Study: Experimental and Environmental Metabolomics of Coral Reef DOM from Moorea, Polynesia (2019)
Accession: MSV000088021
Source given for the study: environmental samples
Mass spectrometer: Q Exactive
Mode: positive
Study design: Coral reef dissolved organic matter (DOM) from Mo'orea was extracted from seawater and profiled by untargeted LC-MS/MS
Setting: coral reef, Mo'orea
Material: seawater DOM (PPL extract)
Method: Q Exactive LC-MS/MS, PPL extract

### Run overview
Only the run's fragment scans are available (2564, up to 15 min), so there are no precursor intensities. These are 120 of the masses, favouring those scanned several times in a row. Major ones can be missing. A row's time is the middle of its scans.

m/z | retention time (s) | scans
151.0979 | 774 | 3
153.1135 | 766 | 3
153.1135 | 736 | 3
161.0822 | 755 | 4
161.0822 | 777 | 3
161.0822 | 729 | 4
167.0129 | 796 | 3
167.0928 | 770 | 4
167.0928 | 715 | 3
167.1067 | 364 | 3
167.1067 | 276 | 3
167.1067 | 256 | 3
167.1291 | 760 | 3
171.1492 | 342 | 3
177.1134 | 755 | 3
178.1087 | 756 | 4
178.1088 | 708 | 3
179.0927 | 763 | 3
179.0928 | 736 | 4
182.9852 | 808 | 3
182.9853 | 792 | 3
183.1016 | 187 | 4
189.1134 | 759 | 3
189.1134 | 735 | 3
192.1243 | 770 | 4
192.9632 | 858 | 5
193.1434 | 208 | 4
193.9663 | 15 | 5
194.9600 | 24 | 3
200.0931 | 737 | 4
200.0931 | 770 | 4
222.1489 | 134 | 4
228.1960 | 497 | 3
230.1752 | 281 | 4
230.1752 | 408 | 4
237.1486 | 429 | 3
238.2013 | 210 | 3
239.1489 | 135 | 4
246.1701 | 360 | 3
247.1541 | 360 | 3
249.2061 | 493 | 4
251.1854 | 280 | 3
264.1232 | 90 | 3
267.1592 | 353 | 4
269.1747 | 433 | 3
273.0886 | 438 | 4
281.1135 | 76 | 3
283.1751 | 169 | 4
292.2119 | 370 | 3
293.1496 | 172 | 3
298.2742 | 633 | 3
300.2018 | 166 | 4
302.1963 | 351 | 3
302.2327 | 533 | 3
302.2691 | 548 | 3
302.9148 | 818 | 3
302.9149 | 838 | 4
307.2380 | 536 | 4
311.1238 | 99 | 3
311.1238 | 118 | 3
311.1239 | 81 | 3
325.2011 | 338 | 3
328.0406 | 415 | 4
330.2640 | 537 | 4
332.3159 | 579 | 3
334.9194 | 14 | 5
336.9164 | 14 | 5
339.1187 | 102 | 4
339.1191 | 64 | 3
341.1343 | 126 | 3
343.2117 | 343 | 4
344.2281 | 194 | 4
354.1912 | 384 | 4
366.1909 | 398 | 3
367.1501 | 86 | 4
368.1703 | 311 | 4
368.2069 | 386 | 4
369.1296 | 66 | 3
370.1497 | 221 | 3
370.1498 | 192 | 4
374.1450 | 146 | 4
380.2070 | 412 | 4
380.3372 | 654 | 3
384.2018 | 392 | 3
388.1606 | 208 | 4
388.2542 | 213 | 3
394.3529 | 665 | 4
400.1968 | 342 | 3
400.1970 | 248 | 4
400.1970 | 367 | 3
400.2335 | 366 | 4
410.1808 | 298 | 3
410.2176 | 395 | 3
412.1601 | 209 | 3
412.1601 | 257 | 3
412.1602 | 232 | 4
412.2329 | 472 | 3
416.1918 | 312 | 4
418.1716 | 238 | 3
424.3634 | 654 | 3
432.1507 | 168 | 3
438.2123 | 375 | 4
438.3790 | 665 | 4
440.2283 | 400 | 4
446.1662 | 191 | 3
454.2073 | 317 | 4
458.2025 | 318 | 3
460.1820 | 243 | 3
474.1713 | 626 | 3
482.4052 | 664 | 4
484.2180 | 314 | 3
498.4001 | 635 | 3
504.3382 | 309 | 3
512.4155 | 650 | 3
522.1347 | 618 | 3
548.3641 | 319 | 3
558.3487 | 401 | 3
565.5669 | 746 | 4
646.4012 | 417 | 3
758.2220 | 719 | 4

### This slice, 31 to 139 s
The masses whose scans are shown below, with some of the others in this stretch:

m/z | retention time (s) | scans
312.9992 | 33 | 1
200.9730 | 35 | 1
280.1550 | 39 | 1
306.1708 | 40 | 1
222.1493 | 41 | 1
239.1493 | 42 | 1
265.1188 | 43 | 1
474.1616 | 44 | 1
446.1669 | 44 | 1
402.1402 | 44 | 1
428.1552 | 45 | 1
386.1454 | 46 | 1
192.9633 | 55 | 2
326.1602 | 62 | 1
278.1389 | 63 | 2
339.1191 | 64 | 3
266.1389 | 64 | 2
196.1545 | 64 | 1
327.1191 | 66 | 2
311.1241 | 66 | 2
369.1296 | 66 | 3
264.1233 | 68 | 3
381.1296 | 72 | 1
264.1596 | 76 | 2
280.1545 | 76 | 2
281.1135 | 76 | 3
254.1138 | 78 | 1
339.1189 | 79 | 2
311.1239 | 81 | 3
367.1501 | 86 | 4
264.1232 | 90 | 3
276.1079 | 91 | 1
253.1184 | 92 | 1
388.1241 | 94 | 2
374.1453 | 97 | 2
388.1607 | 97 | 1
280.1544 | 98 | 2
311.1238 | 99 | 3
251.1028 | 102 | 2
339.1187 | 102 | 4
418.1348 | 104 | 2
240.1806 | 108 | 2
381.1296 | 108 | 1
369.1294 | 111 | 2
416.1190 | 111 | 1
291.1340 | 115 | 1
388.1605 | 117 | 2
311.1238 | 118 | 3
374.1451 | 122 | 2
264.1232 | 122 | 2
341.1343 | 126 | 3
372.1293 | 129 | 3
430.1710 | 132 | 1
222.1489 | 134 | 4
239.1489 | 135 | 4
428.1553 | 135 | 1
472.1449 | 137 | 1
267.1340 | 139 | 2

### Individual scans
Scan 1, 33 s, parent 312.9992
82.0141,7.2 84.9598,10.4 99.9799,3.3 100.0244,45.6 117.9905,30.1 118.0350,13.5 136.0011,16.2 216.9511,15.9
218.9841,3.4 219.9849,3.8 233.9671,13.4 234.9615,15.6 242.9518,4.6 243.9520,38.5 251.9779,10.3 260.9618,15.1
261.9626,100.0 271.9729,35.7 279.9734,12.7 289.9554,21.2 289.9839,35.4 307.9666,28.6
Reads as inorganic or metal-containing ion. Estimated probability 0.80.

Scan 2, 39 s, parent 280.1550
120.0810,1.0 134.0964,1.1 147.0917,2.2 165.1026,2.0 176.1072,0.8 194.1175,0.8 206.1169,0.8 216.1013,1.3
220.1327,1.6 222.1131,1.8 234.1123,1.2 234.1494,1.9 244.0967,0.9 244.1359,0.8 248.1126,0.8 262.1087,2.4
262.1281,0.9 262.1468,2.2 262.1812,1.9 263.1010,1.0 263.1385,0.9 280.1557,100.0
Best ion formula, uncertain: C15H22NO4+. This scan alone may not settle the call. Estimated probability 0.88.
Peaks:
  m/z 280.1557 precursor
  m/z 234.1494 C14H20NO2+ (CH2O2 lost)
  m/z 234.1123 C13H16NO3+ (C2H6O lost)
  m/z 222.1131 C12H16NO3+ (C3H6O lost)
  m/z 220.1327 C13H18NO2+ (C2H4O2 lost)
  m/z 216.1013 C13H14NO2+
  m/z 206.1169 C12H16NO2+ (C3H6O2 lost)
  m/z 194.1175 C11H16NO2+ (C4H6O2 lost)
  m/z 176.1072 C11H14NO+ (C4H8O3 lost)
  m/z 134.0964 C9H12N+ (C6H10O4 lost)
  m/z 120.0810 C8H10N+ (C7H12O4 lost)

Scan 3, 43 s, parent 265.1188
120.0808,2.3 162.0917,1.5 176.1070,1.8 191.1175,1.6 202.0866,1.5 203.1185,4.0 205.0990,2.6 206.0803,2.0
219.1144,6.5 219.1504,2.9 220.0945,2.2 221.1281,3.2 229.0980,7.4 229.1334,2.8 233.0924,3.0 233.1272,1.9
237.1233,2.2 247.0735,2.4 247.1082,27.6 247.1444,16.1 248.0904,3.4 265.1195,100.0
Best ion formula, uncertain: C13H17N2O4+. Estimated probability 0.75.
Peaks:
  m/z 265.1195 precursor
  m/z 247.1082 C13H15N2O3+ (H2O lost)
  m/z 237.1233 C12H17N2O3+ (CO lost)
  m/z 233.0924 C12H13N2O3+ (CH4O lost)
  m/z 229.0980 C13H13N2O2+ (2 H2O lost)
  m/z 221.1281 C12H17N2O2+ (CO2 lost)
  m/z 206.0803 C11H12NO3+ (C2H5NO lost)
  m/z 203.1185 C12H15N2O+ (CH2O3 lost)
  m/z 202.0866 C12H12NO2+ (CH5NO2 lost)
  m/z 191.1175 C11H15N2O+ (C2H2O3 lost)
  m/z 176.1070 C11H14NO+ (C2H3NO3 lost)
  m/z 162.0917 C10H12NO+ (C3H5NO3 lost)
  m/z 120.0808 C8H10N+ (C5H7NO4 lost)

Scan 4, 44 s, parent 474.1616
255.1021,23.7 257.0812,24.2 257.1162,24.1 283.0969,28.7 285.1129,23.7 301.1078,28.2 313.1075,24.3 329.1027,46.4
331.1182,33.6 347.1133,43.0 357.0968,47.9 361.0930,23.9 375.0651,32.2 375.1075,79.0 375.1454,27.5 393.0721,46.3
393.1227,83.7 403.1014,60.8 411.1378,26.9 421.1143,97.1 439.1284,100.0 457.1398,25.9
Best ion formula, uncertain: C20H28NO12+. Estimated probability 0.84.
Peaks:
  m/z 421.1143 C20H21O10+ (2 H2O + NH3 lost)
  m/z 411.1378 C15H25NO12+•
  m/z 403.1014 C20H19O9+
  m/z 375.1075 C19H19O8+
  m/z 361.0930 C18H17O8+
  m/z 357.0968 C19H17O7+
  m/z 347.1133 C18H19O7+
  m/z 331.1182 C18H19O6+
  m/z 329.1027 C18H17O6+
  m/z 313.1075 C18H17O5+
  m/z 301.1078 C17H17O5+
  m/z 285.1129 C17H17O4+
  m/z 283.0969 C17H15O4+
  m/z 257.0812 C15H13O4+
  m/z 255.1021 C16H15O3+

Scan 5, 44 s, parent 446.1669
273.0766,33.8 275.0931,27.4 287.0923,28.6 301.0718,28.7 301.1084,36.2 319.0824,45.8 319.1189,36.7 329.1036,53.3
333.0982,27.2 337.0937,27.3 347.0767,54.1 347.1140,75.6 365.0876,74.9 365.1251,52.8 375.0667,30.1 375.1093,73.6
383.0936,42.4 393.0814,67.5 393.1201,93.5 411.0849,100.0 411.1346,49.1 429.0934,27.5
C19H28NO11+; most likely C19H24O11 as [M+NH4]+. No structure assigned.

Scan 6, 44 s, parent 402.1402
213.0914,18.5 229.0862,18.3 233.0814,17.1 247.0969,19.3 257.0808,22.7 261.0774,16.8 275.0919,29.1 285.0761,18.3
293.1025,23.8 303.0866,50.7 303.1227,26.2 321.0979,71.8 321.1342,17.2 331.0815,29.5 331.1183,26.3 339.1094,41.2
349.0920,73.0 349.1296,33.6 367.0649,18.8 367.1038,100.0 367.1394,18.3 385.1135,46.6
C17H24NO10+; most likely C17H20O10 as [M+NH4]+. No structure assigned. Estimated probability 0.99.
Peaks:
  m/z 385.1135 C17H21O10+ (NH3 lost)
  m/z 349.0920 C17H17O8+ (2 H2O + NH3 lost)
  m/z 331.0815 C17H15O7+
  m/z 321.0979 C16H17O7+
  m/z 303.0866 C16H15O6+
  m/z 293.1025 C15H17O6+ (C2H7NO4 lost)
  m/z 285.0761 C16H13O5+
  m/z 275.0919 C15H15O5+
  m/z 257.0808 C15H13O4+
  m/z 247.0969 C14H15O4+ (C3H9NO6 lost)
  m/z 233.0814 C13H13O4+ (C4H11NO6 lost)
  m/z 229.0862 C14H13O3+
  m/z 213.0914 C14H13O2+

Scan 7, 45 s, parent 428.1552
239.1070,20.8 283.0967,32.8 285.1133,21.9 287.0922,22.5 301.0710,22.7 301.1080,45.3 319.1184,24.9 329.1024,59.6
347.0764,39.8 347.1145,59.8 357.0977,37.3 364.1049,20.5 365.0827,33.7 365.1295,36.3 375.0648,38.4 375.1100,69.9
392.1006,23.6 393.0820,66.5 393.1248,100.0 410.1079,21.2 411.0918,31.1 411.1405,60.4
C19H26NO10+; most likely C19H22O10 as [M+NH4]+. No structure assigned.

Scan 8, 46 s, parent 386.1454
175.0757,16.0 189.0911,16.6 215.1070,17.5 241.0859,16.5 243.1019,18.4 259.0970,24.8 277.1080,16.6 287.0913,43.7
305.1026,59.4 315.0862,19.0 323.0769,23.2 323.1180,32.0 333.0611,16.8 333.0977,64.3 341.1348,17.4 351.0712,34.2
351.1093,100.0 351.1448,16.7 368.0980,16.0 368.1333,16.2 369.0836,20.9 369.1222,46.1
C17H24NO9+; most likely C17H20O9 as [M+NH4]+. No structure assigned. Estimated probability 0.95.
Peaks:
  m/z 368.1333 C17H22NO8+ (H2O lost)
  m/z 333.0977 C17H17O7+ (2 H2O + NH3 lost)
  m/z 323.0769 C15H15O8+
  m/z 315.0862 C17H15O6+
  m/z 305.1026 C16H17O6+
  m/z 287.0913 C16H15O5+
  m/z 277.1080 C15H17O5+ (C2H7NO4 lost)
  m/z 259.0970 C15H15O4+
  m/z 243.1019 C15H15O3+
  m/z 241.0859 C15H13O3+
  m/z 215.1070 C14H15O2+ (C3H9NO7 lost)
  m/z 189.0911 C12H13O2+ (C5H11NO7 lost)
  m/z 175.0757 C11H11O2+

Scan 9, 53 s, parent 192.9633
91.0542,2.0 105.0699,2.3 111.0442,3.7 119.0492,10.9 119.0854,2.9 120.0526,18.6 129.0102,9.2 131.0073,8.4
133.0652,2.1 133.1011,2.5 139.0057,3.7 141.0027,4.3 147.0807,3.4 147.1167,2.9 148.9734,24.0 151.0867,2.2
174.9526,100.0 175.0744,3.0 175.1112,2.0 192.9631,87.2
Precursor loses H2O to 174.9526, CO2 to 148.9734.

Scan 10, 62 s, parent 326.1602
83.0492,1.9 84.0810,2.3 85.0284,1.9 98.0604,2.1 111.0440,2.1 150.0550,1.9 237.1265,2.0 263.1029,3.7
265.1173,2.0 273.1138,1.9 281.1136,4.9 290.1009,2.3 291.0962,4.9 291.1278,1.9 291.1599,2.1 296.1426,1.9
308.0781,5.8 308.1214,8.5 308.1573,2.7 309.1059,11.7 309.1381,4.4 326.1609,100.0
Best ion formula, uncertain: C16H24NO6+. Another ion of the same compound would help confirm this.

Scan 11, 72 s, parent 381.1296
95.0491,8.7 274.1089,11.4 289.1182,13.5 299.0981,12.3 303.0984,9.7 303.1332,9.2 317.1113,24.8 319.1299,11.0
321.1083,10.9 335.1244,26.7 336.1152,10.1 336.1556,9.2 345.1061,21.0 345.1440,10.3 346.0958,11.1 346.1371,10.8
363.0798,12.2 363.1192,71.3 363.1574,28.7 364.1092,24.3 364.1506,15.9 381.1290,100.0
Best ion formula, uncertain: C17H21N2O8+. This scan alone may not settle the call. Estimated probability 0.90.
Peaks:
  m/z 381.1290 precursor
  m/z 363.1192 C17H19N2O7+ (H2O lost)
  m/z 335.1244 C16H19N2O6+ (CH2O2 lost)
  m/z 321.1083 C15H17N2O6+ (C2H4O2 lost)
  m/z 319.1299 C16H19N2O5+ (CH2O3 lost)
  m/z 317.1113 C13H19NO8+•
  m/z 303.1332 C16H19N2O4+ (CH2O4 lost)
  m/z 303.0984 C15H15N2O5+ (C2H6O3 lost)
  m/z 289.1182 C15H17N2O4+ (C2H4O4 lost)
  m/z 95.0491 C6H7O+

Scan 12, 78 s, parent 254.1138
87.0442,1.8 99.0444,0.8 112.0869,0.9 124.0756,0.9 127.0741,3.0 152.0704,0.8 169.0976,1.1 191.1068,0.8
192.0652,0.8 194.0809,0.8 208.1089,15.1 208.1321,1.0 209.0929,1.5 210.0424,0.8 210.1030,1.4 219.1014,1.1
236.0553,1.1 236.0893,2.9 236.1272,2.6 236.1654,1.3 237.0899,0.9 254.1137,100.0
Best ion formula, uncertain: C11H16N3O4+. Estimated probability 0.80.
Peaks:
  m/z 254.1137 precursor
  m/z 209.0929 C10H13N2O3+ (CH3NO lost)
  m/z 208.1089 C10H14N3O2+ (CH2O2 lost)
  m/z 194.0809 C10H12NO3+ (CH4N2O lost)
  m/z 192.0652 C10H10NO3+ (CH6N2O lost)
  m/z 169.0976 C8H13N2O2+ (C3H3NO2 lost)
  m/z 152.0704 C8H10NO2+ (C3H6N2O2 lost)
  m/z 124.0756 C7H10NO+ (C4H6N2O3 lost)
  m/z 112.0869 C5H10N3+ (C6H6O4 lost)
  m/z 99.0444 C5H7O2+ (C6H9N3O2 lost)
  m/z 87.0442 C4H7O2+ (C7H9N3O2 lost)

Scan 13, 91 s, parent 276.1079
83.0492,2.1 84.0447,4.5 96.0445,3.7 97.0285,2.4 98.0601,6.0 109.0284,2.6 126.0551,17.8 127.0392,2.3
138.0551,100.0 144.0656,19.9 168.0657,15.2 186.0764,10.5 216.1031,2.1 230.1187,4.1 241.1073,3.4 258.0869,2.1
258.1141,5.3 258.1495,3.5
Likely N-Acetylmuramic Acid, CC(=O)NC1C(O)OC(CO)C(O)C1OC(C)C(=O)O (C11H19NO8, [M+H-H2O]+). Estimated probability 0.75. Likely class: Organooxygen compounds.
Peaks:
  m/z 186.0764 C8H12NO4+ (C3H6O3 lost)
  m/z 168.0657 C8H10NO3+ (C3H8O4 lost)
  m/z 144.0656 C6H10NO3+ (C5H8O4 lost)
  m/z 138.0551 C7H8NO2+ (C4H10O5 lost)
  m/z 126.0551 C6H8NO2+ (C5H10O5 lost)
  m/z 98.0601 C5H8NO+ (C6H10O6 lost)
  m/z 84.0447 C4H6NO+ (C7H12O6 lost)
Candidates, with the chance of each:
  N-Acetylmuramic Acid, CC(=O)NC1C(O)OC(CO)C(O)C1OC(C)C(=O)O as [M+H-H2O]+ 75%
  CC(O)=NC1C2OCC(O2)C(O)C1OC(C)C(=O)O as [M+H]+ 13%
  other 12%

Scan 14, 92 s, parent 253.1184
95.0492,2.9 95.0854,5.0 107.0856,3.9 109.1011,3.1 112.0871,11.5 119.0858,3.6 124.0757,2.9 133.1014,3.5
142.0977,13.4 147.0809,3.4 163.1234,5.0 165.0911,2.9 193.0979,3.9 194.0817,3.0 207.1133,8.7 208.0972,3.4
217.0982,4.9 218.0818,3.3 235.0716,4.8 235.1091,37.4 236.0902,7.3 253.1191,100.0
Ion formula C12H17N2O4+; adduct and structure open.

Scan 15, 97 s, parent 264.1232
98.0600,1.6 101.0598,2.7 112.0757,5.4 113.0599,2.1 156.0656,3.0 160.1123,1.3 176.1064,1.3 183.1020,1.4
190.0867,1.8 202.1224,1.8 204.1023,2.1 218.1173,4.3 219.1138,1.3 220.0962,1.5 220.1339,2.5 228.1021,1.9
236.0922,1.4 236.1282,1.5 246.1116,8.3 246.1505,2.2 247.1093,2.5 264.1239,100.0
Ion formula C14H18NO4+; adduct and structure open. Estimated probability 0.99.
Peaks:
  m/z 264.1239 precursor
  m/z 236.1282 C13H18NO3+ (CO lost)
  m/z 236.0922 C12H14NO4+ (C2H4 lost)
  m/z 228.1021 C14H14NO2+ (2 H2O lost)
  m/z 220.1339 C13H18NO2+ (CO2 lost)
  m/z 220.0962 C12H14NO3+ (C2H4O lost)
  m/z 218.1173 C13H16NO2+ (CH2O2 lost)
  m/z 204.1023 C12H14NO2+ (C2H4O2 lost)
  m/z 202.1224 C13H16NO+ (CH2O3 lost)
  m/z 190.0867 C11H12NO2+ (C3H6O2 lost)
  m/z 183.1020 C10H15O3+ (C4H3NO lost)
  m/z 176.1064 C11H14NO+ (C3H4O3 lost)
  m/z 160.1123 C11H14N+ (C3H4O4 lost)
  m/z 156.0656 C7H10NO3+ (C7H8O lost)
  m/z 113.0599 C6H9O2+ (C8H9NO2 lost)
  m/z 112.0757 C6H10NO+ (C8H8O3 lost)
  m/z 101.0598 C5H9O2+ (C9H9NO2 lost)
  m/z 98.0600 C5H8NO+ (C9H10O3 lost)

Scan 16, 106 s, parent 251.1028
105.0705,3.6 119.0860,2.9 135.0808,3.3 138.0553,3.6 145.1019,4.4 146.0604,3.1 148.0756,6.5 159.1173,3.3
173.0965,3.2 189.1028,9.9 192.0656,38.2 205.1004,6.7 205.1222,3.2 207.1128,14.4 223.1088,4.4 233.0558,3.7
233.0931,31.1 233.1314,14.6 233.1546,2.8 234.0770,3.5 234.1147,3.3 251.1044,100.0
Precursor loses H2O to 233.0931, CO to 223.1088, CO2 to 207.1128. Fragments with one fitting formula: 159.1173 C12H15+, 138.0553 C7H8NO2+, 135.0808 C9H11O+, 119.0860 C9H11+.

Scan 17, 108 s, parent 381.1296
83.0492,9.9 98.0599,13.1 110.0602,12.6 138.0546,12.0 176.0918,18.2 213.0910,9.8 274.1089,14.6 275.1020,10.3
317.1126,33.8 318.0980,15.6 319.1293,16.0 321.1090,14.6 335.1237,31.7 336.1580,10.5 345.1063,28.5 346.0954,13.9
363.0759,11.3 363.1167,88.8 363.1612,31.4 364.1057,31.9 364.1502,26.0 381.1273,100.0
Ion formula C17H21N2O8+; adduct and structure open.

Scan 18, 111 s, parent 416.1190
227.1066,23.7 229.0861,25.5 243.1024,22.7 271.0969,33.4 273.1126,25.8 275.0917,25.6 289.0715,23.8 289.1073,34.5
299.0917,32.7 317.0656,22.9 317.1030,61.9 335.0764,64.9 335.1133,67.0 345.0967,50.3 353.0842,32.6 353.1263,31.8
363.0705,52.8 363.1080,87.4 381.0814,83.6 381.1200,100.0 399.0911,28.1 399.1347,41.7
C17H22NO11+; most likely C17H18O11 as [M+NH4]+. No structure assigned. Estimated probability 0.92.
Peaks:
  m/z 381.0814 C17H17O10+ (H2O + NH3 lost)
  m/z 363.0705 C17H15O9+ (2 H2O + NH3 lost)
  m/z 335.0764 C16H15O8+
  m/z 317.0656 C16H13O7+
  m/z 289.1073 C16H17O5+ (CH5NO6 lost)
  m/z 289.0715 C15H13O6+
  m/z 275.0917 C15H15O5+ (C2H7NO6 lost)
  m/z 273.1126 C16H17O4+ (CH5NO7 lost)
  m/z 271.0969 C16H15O4+
  m/z 243.1024 C15H15O3+ (C2H7NO8 lost)
  m/z 229.0861 C14H13O3+ (C3H9NO8 lost)
  m/z 227.1066 C15H15O2+ (C2H7NO9 lost)

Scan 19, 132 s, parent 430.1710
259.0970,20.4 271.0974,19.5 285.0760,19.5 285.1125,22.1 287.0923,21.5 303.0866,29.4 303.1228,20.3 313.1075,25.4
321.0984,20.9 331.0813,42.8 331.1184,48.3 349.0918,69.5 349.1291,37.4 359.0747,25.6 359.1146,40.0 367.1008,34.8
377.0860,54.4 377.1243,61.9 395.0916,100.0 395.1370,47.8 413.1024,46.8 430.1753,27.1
C19H28NO10+; most likely C19H24O10 as [M+NH4]+. No structure assigned. Estimated probability 0.95.
Peaks:
  m/z 430.1753 precursor
  m/z 377.1243 C19H21O8+ (2 H2O + NH3 lost)
  m/z 349.1291 C18H21O7+
  m/z 349.0918 C17H17O8+
  m/z 331.1184 C18H19O6+
  m/z 331.0813 C17H15O7+
  m/z 313.1075 C18H17O5+
  m/z 303.1228 C17H19O5+
  m/z 303.0866 C16H15O6+
  m/z 287.0923 C16H15O5+
  m/z 285.1125 C17H17O4+
  m/z 285.0760 C16H13O5+
  m/z 271.0974 C16H15O4+

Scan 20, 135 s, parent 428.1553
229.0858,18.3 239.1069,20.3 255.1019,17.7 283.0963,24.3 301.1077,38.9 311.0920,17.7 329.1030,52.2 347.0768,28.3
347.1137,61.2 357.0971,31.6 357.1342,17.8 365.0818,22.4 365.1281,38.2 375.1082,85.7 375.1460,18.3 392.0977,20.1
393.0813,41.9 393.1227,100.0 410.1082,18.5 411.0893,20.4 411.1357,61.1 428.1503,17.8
C19H26NO10+; most likely C19H22O10 as [M+NH4]+. No structure assigned. This scan alone may not settle the call. Estimated probability 0.92.
Peaks:
  m/z 375.1082 C19H19O8+ (2 H2O + NH3 lost)
  m/z 357.0971 C19H17O7+
  m/z 347.1137 C18H19O7+
  m/z 347.0768 C17H15O8+
  m/z 329.1030 C18H17O6+
  m/z 311.0920 C18H15O5+
  m/z 301.1077 C17H17O5+
  m/z 283.0963 C17H15O4+
  m/z 255.1019 C16H15O3+
  m/z 239.1069 C16H15O2+
  m/z 229.0858 C14H13O3+ (C5H13NO7 lost)

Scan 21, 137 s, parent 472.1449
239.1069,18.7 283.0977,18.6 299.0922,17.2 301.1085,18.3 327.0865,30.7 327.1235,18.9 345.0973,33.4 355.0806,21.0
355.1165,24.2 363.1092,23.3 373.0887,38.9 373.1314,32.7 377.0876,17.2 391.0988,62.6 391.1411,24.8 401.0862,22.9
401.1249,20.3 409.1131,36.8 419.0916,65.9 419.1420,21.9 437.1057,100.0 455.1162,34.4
Ion formula C20H26NO12+; adduct and structure open.

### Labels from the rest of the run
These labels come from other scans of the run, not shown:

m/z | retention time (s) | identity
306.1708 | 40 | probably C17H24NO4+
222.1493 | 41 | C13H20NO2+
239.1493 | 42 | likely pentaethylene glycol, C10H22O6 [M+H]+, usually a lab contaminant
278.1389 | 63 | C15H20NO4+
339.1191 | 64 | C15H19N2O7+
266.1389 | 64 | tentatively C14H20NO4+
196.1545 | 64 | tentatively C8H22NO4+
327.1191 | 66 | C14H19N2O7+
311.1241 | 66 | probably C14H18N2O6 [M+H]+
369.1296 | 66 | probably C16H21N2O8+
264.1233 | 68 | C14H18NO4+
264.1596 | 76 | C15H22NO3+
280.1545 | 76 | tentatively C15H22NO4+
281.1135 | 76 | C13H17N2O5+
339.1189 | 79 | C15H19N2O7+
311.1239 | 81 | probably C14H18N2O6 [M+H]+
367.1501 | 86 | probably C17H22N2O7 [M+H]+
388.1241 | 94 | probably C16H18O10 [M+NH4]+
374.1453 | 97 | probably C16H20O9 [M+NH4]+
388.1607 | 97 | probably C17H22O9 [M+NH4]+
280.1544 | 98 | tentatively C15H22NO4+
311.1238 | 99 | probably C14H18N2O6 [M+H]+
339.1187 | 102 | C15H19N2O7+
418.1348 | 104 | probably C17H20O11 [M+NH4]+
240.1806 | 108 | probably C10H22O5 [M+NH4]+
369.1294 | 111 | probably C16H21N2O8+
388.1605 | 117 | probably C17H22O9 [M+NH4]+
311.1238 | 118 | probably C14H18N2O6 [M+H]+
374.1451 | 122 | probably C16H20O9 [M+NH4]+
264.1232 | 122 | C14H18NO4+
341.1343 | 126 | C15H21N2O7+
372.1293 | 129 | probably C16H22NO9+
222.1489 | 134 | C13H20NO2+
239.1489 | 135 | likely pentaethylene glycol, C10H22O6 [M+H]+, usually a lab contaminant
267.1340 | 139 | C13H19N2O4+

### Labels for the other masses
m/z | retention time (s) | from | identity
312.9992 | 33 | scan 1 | probably an inorganic or metal-containing ion
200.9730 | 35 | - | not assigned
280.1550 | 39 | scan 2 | tentatively C15H22NO4+
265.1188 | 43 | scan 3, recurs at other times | tentatively C13H17N2O4+ (perhaps background, or a peak's tail)
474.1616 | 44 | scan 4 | tentatively C20H28NO12+
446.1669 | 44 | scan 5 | probably C19H24O11 [M+NH4]+
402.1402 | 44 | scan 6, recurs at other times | probably C17H20O10 [M+NH4]+ (perhaps background, or a peak's tail)
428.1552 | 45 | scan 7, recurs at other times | probably C19H22O10 [M+NH4]+ (perhaps background, or a peak's tail)
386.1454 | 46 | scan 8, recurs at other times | probably C17H20O9 [M+NH4]+ (perhaps background, or a peak's tail)
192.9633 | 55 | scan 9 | not assigned
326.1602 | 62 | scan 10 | tentatively C16H24NO6+
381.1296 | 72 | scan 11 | tentatively C17H21N2O8+
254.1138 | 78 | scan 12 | tentatively C11H16N3O4+
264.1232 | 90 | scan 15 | C14H18NO4+
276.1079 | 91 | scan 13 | likely N-Acetylmuramic Acid, C11H19NO8 [M+H-H2O]+
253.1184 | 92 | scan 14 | probably C12H17N2O4+
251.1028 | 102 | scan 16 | not assigned
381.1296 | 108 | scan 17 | probably C17H21N2O8+
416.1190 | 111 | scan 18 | probably C17H18O11 [M+NH4]+
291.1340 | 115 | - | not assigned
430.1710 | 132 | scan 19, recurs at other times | probably C19H24O10 [M+NH4]+ (perhaps background, or a peak's tail)
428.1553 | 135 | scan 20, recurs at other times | probably C19H22O10 [M+NH4]+ (perhaps background, or a peak's tail)
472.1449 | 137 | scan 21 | probably C20H26NO12+